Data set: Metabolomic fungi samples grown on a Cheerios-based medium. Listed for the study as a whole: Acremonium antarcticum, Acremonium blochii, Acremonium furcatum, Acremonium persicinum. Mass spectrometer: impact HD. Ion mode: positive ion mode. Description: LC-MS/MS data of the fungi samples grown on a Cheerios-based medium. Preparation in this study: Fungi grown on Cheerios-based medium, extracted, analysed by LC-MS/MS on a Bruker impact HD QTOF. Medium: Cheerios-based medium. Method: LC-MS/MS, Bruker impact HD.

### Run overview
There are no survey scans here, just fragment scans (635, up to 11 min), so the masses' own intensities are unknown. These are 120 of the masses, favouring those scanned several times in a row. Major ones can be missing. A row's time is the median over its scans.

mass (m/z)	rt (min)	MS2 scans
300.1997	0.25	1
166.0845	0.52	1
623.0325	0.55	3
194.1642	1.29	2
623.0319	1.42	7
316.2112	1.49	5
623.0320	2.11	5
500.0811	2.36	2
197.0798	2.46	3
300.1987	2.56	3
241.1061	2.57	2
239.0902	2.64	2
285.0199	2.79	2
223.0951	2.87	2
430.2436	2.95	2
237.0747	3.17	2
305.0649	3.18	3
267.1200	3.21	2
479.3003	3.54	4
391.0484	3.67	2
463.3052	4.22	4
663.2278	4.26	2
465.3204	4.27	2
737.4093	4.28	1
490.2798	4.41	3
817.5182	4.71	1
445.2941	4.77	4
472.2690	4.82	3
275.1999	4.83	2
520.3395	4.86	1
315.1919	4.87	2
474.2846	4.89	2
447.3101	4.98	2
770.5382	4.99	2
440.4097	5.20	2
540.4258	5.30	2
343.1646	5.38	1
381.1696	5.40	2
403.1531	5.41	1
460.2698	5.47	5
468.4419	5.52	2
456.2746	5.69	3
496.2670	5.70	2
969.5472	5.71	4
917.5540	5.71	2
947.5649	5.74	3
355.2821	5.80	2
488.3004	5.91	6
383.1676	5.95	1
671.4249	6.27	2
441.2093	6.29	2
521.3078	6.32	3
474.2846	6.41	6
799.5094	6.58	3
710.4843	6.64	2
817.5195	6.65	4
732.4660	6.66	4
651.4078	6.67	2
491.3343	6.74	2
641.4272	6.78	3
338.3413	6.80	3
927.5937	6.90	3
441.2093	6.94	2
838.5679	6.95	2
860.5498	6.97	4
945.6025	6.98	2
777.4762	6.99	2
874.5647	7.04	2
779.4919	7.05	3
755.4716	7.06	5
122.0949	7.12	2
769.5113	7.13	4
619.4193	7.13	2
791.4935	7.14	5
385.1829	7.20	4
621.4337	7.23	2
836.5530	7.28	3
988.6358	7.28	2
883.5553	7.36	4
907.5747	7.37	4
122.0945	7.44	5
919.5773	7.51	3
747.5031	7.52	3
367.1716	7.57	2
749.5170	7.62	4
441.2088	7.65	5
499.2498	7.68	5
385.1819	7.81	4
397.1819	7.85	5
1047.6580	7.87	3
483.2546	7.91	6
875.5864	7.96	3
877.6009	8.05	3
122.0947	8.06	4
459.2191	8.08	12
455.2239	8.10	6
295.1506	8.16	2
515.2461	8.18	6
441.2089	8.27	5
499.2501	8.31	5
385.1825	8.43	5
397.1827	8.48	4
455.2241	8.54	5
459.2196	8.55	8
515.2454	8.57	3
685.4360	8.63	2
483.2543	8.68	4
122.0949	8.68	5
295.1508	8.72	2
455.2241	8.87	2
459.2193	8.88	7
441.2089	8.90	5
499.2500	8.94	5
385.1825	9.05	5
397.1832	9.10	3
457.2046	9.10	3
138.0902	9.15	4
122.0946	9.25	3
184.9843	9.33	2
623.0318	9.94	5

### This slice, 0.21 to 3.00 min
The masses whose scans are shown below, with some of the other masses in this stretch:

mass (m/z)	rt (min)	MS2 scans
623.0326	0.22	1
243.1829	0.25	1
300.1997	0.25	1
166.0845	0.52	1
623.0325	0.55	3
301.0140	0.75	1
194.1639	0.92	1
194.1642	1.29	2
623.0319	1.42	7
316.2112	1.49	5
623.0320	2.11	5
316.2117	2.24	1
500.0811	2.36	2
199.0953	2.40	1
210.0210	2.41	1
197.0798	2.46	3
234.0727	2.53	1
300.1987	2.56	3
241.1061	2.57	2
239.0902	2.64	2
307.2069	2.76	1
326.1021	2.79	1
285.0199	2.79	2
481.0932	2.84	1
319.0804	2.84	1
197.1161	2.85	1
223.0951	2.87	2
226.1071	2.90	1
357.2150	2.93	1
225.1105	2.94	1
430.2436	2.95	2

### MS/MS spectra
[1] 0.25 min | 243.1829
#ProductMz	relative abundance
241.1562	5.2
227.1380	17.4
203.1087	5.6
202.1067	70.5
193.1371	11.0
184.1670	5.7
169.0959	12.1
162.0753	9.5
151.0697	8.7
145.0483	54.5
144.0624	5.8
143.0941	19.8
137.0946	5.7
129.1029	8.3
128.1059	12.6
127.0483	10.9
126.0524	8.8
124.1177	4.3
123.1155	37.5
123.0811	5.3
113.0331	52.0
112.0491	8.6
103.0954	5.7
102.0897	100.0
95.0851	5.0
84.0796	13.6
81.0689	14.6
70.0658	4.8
By mass alone: 123.1155 C9H15+, 95.0851 C7H11+, 84.0796 C5H10N+, 81.0689 C6H9+.

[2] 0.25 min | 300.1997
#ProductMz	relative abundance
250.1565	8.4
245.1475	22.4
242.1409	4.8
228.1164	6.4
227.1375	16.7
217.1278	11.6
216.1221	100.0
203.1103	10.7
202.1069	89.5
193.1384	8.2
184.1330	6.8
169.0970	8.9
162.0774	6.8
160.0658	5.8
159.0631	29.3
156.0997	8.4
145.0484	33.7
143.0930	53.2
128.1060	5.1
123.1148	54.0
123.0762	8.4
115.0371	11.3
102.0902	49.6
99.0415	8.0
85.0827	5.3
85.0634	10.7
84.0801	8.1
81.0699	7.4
By mass alone: 84.0801 C5H10N+, 81.0699 C6H9+.

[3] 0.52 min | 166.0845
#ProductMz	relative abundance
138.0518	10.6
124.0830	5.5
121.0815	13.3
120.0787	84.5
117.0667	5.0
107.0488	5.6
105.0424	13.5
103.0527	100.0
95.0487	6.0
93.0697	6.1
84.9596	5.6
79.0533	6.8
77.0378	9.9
[M+H]+ of C9H11NO2, probably Phenylalanine, NC(Cc1ccccc1)C(=O)O. Likely class: Carboxylic acids and derivatives.
Candidates for C9H11NO2 [M+H]+, with the chance of each:
Phenylalanine, NC(Cc1ccccc1)C(=O)O (82%)
none of these (18%)
Fragment ions:
m/z 120.0787 C8H10N+ phenylalanine immonium
m/z 107.0488 C7H7O+ loss of C2H5NO
m/z 103.0527 C8H7+ loss of CH5NO2
m/z 95.0487 C6H7O+ loss of C3H5NO
m/z 93.0697 C7H9+ loss of C2H3NO2
m/z 79.0533 C6H7+ loss of C3H5NO2
m/z 77.0378 C6H5+ phenyl

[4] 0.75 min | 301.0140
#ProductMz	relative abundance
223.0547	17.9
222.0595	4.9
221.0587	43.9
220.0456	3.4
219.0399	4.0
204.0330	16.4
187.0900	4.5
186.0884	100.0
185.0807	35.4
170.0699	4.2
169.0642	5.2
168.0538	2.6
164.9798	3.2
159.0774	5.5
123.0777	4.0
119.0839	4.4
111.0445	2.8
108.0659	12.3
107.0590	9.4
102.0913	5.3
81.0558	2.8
No confident match or formula.

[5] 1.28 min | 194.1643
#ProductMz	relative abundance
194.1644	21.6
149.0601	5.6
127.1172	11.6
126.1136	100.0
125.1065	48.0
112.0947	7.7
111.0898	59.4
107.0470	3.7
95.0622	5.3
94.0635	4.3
Ion formula C11H20N3+; adduct and structure open.
Fragment ions:
m/z 194.1644 C11H20N3+ (precursor)
m/z 125.1065 C7H13N2+ loss of C4H7N
m/z 111.0898 C6H11N2+ loss of C5H9N
m/z 94.0635 C6H8N+

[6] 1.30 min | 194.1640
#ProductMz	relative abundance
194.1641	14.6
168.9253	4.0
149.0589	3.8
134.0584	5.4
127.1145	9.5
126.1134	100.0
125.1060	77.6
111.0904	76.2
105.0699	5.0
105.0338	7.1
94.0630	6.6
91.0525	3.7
Ion formula C11H20N3+; adduct and structure open.
Fragment ions:
m/z 194.1641 C11H20N3+ (precursor)
m/z 125.1060 C7H13N2+ loss of C4H7N
m/z 111.0904 C6H11N2+ loss of C5H9N
m/z 105.0699 C8H9+ loss of C3H11N3

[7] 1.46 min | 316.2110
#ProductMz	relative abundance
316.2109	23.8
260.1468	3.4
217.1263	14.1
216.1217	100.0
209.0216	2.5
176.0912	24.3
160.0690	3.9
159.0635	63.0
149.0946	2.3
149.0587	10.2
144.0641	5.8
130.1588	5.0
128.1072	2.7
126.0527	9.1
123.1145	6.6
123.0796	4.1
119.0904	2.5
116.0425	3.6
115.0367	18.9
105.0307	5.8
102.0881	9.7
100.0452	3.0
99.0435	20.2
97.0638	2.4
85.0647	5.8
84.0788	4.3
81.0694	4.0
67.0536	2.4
[M+H]+ of C16H29NO5; best candidate, uncertain: COC(=O)CCC(=O)OCCN1C(C)(C)CC(O)CC1(C)C.
Candidates for C16H29NO5 [M+H]+, with the chance of each:
COC(=O)CCC(=O)OCCN1C(C)(C)CC(O)CC1(C)C (53%)
C=C(CC(=O)OC)OOCCN1C(C)(C)CC(O)CC1(C)C (6%)
COC(=O)CCC(=O)OCCN1C(C)(C)CCC(O)C1(C)C (3%)
none of these (38%)
Fragment ions:
m/z 316.2109 C16H30NO5+ (precursor)
m/z 216.1217 C10H18NO4+
m/z 176.0912 C7H14NO4+
m/z 159.0635 C7H11O4+
m/z 149.0587 C9H9O2+
m/z 144.0641 C6H10NO3+
m/z 130.1588 C8H20N+
m/z 123.0796 C8H11O+
m/z 99.0435 C5H7O2+
m/z 85.0647 C5H9O+
m/z 81.0694 C6H9+

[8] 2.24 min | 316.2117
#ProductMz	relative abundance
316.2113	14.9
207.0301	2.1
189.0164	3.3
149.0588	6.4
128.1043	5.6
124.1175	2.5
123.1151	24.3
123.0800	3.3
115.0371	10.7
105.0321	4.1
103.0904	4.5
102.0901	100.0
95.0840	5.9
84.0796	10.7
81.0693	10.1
C16H30NO5+; most likely C16H29NO5 as [M+H]+. No structure assigned. Likely class: Fatty Acyls.
Candidates for C16H29NO5 [M+H]+, with the chance of each:
COC(=O)CCC(=O)OCCN1C(C)(C)CC(O)CC1(C)C (11%)
CC1(C)CC(OC(=O)CCCC(=O)O)CC(C)(C)N1CCO (in silico) (3%)
COC(=O)CCC(=O)OC1CC(C)(C)N(CCO)C(C)(C)C1 (in silico) (3%)
none of these (83%)
Fragment ions:
m/z 316.2113 C16H30NO5+ (precursor)
m/z 149.0588 C9H9O2+
m/z 123.1151 C9H15+
m/z 115.0371 C5H7O3+
m/z 105.0321 C7H5O+
m/z 102.0901 C5H12NO+
m/z 95.0840 C7H11+
m/z 84.0796 C5H10N+
m/z 81.0693 C6H9+

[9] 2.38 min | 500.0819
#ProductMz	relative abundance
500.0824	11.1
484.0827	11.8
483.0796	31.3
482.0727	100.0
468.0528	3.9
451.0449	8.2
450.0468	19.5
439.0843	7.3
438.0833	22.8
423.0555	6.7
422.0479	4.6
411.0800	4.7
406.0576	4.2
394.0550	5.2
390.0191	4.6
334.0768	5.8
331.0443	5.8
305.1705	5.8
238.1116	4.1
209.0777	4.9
Level 4: C21H14F3N7O3P+.
Fragment ions:
m/z 500.0824 C21H14F3N7O3P+ (precursor)
m/z 451.0449 C20H10F2N6O3P+ loss of CH4FN

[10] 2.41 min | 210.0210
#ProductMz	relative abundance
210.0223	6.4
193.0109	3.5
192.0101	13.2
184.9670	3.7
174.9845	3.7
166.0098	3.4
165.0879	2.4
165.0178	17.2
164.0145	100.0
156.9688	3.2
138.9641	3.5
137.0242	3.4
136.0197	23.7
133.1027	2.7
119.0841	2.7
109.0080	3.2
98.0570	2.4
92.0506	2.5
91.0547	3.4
Ion formula probably C9H8NO3S+. The call may need more than this one scan.
Candidates for C9H7NO3S [M+H]+, with the chance of each:
2-(2-oxo-1,3-benzothiazol-3-yl)acetic acid, O=C(O)Cn1c(=O)sc2ccccc21 (11%)
2-(2-thiophen-2-yl-1,3-oxazol-4-yl)acetic acid, O=C(O)Cc1coc(-c2cccs2)n1 (6%)
none of these (83%)
Fragment ions:
m/z 210.0223 C9H8NO3S+ (precursor)
m/z 192.0101 C9H6NO2S+ loss of H2O
m/z 164.0145 C8H6NOS+ loss of CH2O2
m/z 136.0197 C7H6NS+ loss of C2H2O3

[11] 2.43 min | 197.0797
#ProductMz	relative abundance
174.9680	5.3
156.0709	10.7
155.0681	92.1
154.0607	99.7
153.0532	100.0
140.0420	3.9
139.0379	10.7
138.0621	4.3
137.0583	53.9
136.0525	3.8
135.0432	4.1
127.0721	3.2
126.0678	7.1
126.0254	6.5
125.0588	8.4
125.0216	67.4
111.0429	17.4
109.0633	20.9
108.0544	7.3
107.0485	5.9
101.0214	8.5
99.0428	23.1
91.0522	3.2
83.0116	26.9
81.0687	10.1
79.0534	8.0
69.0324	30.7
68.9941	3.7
C10H13O4+; most likely C10H12O4 as [M+H]+. No structure assigned. Likely class: Pyrans.
Candidates for C10H12O4 [M+H]+, with the chance of each:
CC(=O)C(C)c1cc(O)c(C)c(=O)o1 (in silico) (12%)
none of these (88%)
Fragment ions:
m/z 155.0681 C8H11O3+ loss of C2H2O
m/z 154.0607 C8H10O3+•
m/z 153.0532 C8H9O3+ loss of C2H4O
m/z 139.0379 C7H7O3+ loss of C3H6O
m/z 137.0583 C8H9O2+ loss of C2H4O2
m/z 135.0432 C8H7O2+ loss of C2H6O2
m/z 125.0588 C7H9O2+ loss of C3H4O2
m/z 125.0216 C6H5O3+ loss of C4H8O
m/z 111.0429 C6H7O2+ loss of C4H6O2
m/z 109.0633 C7H9O+ loss of C3H4O3
m/z 107.0485 C7H7O+ loss of C3H6O3
m/z 99.0428 C5H7O2+ loss of C5H6O2
m/z 83.0116 C4H3O2+
m/z 81.0687 C6H9+
m/z 79.0534 C6H7+
m/z 69.0324 C4H5O+

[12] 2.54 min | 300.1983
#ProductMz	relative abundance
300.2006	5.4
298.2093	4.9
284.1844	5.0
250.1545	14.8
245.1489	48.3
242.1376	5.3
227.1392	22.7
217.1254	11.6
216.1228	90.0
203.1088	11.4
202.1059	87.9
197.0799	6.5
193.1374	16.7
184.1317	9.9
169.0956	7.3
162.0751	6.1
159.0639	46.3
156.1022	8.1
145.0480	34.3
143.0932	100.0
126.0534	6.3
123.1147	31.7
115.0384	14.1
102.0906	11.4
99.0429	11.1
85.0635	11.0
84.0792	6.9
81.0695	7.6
By mass alone: 84.0792 C5H10N+, 81.0695 C6H9+.

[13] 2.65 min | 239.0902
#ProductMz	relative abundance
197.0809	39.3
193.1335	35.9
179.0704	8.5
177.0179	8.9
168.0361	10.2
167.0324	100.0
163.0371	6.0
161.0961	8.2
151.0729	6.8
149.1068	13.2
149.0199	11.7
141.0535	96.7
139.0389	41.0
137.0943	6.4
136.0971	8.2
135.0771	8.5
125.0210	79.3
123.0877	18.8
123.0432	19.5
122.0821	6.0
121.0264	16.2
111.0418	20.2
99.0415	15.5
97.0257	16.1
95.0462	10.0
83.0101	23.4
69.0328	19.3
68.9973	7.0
C12H15O5+; most likely C12H14O5 as [M+H]+. No structure assigned. This scan alone may not settle the call.
Fragment ions:
m/z 177.0179 C9H5O4+
m/z 167.0324 C8H7O4+ loss of C4H8O
m/z 163.0371 C9H7O3+ loss of C3H8O2
m/z 141.0535 C7H9O3+ loss of C5H6O2
m/z 139.0389 C7H7O3+
m/z 137.0943 C9H13O+
m/z 121.0264 C7H5O2+
m/z 69.0328 C4H5O+
m/z 68.9973 C3HO2+

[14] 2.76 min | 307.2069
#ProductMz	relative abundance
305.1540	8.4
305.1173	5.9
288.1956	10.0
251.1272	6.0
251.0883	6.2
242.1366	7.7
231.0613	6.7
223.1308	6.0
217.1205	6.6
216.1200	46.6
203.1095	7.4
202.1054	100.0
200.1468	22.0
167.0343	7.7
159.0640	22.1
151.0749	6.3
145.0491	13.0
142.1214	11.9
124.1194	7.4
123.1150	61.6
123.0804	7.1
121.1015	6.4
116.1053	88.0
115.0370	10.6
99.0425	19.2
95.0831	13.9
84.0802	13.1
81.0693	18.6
By mass alone: 123.0804 C8H11O+, 84.0802 C5H10N+, 81.0693 C6H9+.

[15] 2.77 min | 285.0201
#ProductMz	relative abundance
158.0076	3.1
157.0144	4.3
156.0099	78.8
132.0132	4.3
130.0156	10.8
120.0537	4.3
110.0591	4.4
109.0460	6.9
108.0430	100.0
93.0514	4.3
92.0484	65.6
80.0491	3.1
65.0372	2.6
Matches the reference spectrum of Sulfachloropyridazine. Formula C10H9ClN4O2S, ion [M+H]+, structure Nc1ccc(S(=O)(=O)Nc2ccc(Cl)nn2)cc1. (Benzenoids / Benzene and substituted derivatives).
Fragment ions:
m/z 156.0099 C6H6NO2S+
m/z 130.0156 C4H5ClN3+
m/z 120.0537 C6H6N3+
m/z 110.0591 C6H8NO+
m/z 108.0430 C6H6NO+
m/z 92.0484 C6H6N+
m/z 80.0491 C5H6N+
m/z 65.0372 C5H5+

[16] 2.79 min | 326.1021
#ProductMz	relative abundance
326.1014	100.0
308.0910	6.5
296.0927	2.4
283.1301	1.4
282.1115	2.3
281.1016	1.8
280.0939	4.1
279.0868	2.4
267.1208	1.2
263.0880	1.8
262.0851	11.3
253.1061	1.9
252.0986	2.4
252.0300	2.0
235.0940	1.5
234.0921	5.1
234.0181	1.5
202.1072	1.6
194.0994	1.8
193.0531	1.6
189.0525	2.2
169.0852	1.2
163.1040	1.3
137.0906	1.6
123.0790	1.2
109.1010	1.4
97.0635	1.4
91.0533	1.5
C18H16NO5+; most likely C18H15NO5 as [M+H]+. No structure assigned.
Fragment ions:
m/z 326.1014 C18H16NO5+ (precursor)
m/z 308.0910 C18H14NO4+ loss of H2O
m/z 282.1115 C17H16NO3+ loss of CO2
m/z 281.1016 C17H15NO3+•
m/z 280.0939 C17H14NO3+ loss of CH2O2
m/z 279.0868 C17H13NO3+•
m/z 262.0851 C17H12NO2+ loss of CH2O2 + H2O
m/z 253.1061 C16H15NO2+•
m/z 252.0986 C16H14NO2+ loss of C2H2O3
m/z 189.0525 C11H9O3+
m/z 123.0790 C8H11O+
m/z 97.0635 C6H9O+
m/z 91.0533 C7H7+

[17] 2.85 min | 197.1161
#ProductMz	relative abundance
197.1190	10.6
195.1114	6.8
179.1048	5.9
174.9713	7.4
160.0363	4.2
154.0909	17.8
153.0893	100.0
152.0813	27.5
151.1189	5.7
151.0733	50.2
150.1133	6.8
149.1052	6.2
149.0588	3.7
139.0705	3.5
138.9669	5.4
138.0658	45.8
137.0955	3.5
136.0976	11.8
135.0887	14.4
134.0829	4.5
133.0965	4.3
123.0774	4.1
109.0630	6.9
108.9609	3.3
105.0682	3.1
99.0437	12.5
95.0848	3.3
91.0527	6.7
C11H17O3+; most likely C11H16O3 as [M+H]+. No structure assigned.
Fragment ions:
m/z 179.1048 C11H15O2+ loss of H2O
m/z 153.0893 C9H13O2+ loss of C2H4O
m/z 152.0813 C9H12O2+•
m/z 151.0733 C9H11O2+ loss of C2H6O
m/z 138.0658 C8H10O2+•
m/z 109.0630 C7H9O+ loss of C4H8O2
m/z 99.0437 C5H7O2+ loss of C6H10O
m/z 91.0527 C7H7+

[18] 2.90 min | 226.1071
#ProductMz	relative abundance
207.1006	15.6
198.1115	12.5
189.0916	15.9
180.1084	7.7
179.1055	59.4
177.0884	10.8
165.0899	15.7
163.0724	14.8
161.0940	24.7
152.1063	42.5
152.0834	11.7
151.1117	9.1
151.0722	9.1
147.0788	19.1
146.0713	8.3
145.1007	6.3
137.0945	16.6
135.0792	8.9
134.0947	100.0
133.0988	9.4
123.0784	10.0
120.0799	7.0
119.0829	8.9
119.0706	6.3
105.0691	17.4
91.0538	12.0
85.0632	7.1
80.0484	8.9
Ion formula probably C11H16NO4+. Likely class: Allyl-type 1,3-dipolar organic compounds.
Candidates for C11H15NO4 [M+H]+, with the chance of each:
3-nitroadamantane-1-carboxylic acid, O=C(O)C12CC3CC(C1)CC([N+](=O)[O-])(C3)C2 (41%)
none of these (59%)
Fragment ions:
m/z 198.1115 C10H16NO3+ loss of CO
m/z 165.0899 C10H13O2+ loss of CH3NO2
m/z 152.1063 C9H14NO+ loss of C2H2O3
m/z 147.0788 C10H11O+ loss of CH5NO3
m/z 137.0945 C9H13O+ loss of C2H3NO3
m/z 135.0792 C9H11O+ loss of C2H5NO3
m/z 134.0947 C9H12N+ loss of C2H4O4
m/z 123.0784 C8H11O+
m/z 120.0799 C8H10N+
m/z 105.0691 C8H9+
m/z 91.0538 C7H7+
m/z 85.0632 C5H9O+
m/z 80.0484 C5H6N+

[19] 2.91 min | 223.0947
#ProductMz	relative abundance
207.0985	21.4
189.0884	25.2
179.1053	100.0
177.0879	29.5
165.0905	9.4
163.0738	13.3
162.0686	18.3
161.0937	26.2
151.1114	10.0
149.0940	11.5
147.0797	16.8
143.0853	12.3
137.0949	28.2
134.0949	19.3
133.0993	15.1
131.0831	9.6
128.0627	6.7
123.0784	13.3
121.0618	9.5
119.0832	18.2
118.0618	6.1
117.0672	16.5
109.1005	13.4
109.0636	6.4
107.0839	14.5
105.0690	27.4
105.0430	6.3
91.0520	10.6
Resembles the [M+H]+ spectrum of 7,8-dihydroxy-3,5,7-trimethyl-8,8a-dihydro-1H-isochromen-6(7H)-one (CC1=CC2=C(C)C(=O)C(C)(O)C(O)C2CO1, m/z 225.1121); the precursor differs by -H2. Likely C12H14O4, observed as [M+H]+. The scaffold is a hypothesis.
Fragment ions:
m/z 179.1053 C11H15O2+ loss of CO2
m/z 165.0905 C10H13O2+ loss of C2H2O2
m/z 163.0738 C10H11O2+ loss of C2H4O2
m/z 161.0937 C11H13O+ loss of CH2O3
m/z 151.1114 C10H15O+ loss of C2O3
m/z 149.0940 C10H13O+ loss of C2H2O3
m/z 147.0797 C10H11O+ loss of C2H4O3
m/z 143.0853 C11H11+ loss of CH4O4
m/z 137.0949 C9H13O+ loss of C3H2O3
m/z 133.0993 C10H13+ loss of C2H2O4
m/z 123.0784 C8H11O+
m/z 109.1005 C8H13+
m/z 109.0636 C7H9O+
m/z 107.0839 C8H11+
m/z 105.0690 C8H9+

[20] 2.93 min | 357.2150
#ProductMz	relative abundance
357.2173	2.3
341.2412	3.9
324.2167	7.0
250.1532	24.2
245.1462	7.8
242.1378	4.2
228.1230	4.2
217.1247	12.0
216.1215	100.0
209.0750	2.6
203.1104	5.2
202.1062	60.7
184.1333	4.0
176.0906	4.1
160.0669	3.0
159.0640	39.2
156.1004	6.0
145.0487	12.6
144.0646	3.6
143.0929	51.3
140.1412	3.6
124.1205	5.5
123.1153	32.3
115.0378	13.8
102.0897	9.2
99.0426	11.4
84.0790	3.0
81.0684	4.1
Probably not a sample metabolite as such: magnesium adduct ion, MgC17H34N2O2Cl+.

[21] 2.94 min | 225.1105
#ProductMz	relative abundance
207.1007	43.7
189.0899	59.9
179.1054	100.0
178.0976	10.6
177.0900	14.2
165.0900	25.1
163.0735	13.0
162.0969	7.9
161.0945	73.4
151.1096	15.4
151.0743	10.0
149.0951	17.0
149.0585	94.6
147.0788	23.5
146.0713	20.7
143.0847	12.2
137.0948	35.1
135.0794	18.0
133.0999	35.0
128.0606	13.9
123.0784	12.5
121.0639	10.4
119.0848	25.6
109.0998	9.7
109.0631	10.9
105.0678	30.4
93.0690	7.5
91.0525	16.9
C12H17O4+; most likely C12H16O4 as [M+H]+. No structure assigned. Likely class: Azaphilones.
Fragment ions:
m/z 207.1007 C12H15O3+ loss of H2O
m/z 189.0899 C12H13O2+ loss of 2 H2O
m/z 179.1054 C11H15O2+ loss of CH2O2
m/z 178.0976 C11H14O2+•
m/z 177.0900 C11H13O2+ loss of CH4O2
m/z 165.0900 C10H13O2+ loss of C2H4O2
m/z 163.0735 C10H11O2+ loss of C2H6O2
m/z 161.0945 C11H13O+ loss of CH2O2 + H2O
m/z 151.1096 C10H15O+ loss of C2H2O3
m/z 151.0743 C9H11O2+ loss of C3H6O2
m/z 149.0951 C10H13O+ loss of C2H4O3
m/z 149.0585 C9H9O2+ loss of C3H8O2
m/z 147.0788 C10H11O+ loss of C2H6O3
m/z 146.0713 C10H10O+•
m/z 143.0847 C11H11+
m/z 137.0948 C9H13O+ loss of C3H4O3
m/z 135.0794 C9H11O+ loss of C3H6O3
m/z 133.0999 C10H13+ loss of C2H4O4
m/z 128.0606 C10H8+•
m/z 123.0784 C8H11O+
m/z 121.0639 C8H9O+
m/z 119.0848 C9H11+
m/z 109.0998 C8H13+
m/z 109.0631 C7H9O+
m/z 93.0690 C7H9+
m/z 91.0525 C7H7+

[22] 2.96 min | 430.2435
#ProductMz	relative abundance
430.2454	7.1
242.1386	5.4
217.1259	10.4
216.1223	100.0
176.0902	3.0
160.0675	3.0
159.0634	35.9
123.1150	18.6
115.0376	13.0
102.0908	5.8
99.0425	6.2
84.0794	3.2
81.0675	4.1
[M+H]+ of C21H35NO8, probably COC(=O)CCC(=O)OCCN1C(C)(C)CC(OC(=O)CCC(=O)OC)CC1(C)C. Likely class: Carboxylic acids and derivatives.
Candidates for C21H35NO8 [M+H]+, with the chance of each:
COC(=O)CCC(=O)OCCN1C(C)(C)CC(OC(=O)CCC(=O)OC)CC1(C)C (78%)
none of these (22%)
Fragment ions:
m/z 216.1223 C10H18NO4+
m/z 159.0634 C7H11O4+
m/z 123.1150 C9H15+
m/z 115.0376 C5H7O3+
m/z 102.0908 C5H12NO+
m/z 99.0425 C5H7O2+

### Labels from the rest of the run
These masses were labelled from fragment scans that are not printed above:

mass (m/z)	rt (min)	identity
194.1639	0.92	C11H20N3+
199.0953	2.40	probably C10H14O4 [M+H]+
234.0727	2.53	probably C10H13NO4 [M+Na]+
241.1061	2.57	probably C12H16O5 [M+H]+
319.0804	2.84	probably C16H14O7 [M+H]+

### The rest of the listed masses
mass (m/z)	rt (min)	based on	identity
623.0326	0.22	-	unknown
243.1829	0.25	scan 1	unknown
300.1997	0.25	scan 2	unknown
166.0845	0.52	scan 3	likely Phenylalanine, C9H11NO2 [M+H]+
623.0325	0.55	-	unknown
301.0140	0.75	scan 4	unknown
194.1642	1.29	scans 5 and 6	C11H20N3+
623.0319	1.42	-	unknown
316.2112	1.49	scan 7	tentatively COC(=O)CCC(=O)OCCN1C(C)(C)CC(O)CC1(C)C, C16H29NO5 [M+H]+, usually a lab contaminant
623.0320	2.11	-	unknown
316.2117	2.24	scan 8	probably C16H29NO5 [M+H]+
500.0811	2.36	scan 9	C21H14F3N7O3P+
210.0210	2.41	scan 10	tentatively C9H8NO3S+
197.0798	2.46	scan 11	probably C10H12O4 [M+H]+
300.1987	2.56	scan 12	unknown
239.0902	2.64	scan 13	probably C12H14O5 [M+H]+
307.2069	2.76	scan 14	unknown
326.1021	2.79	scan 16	probably C18H15NO5 [M+H]+
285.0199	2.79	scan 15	putatively Sulfachloropyridazine, C10H9ClN4O2S [M+H]+, often an added standard
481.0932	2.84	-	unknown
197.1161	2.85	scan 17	probably C11H16O3 [M+H]+
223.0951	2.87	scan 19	probably C12H14O4 [M+H]+
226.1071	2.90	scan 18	tentatively C11H16NO4+
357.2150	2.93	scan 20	probably a magnesium adduct ion
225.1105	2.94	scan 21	probably C12H16O4 [M+H]+
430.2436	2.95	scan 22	likely COC(=O)CCC(=O)OCCN1C(C)(C)CC(OC(=O)CCC(=O)OC)CC1(C)C, C21H35NO8 [M+H]+, usually a lab contaminant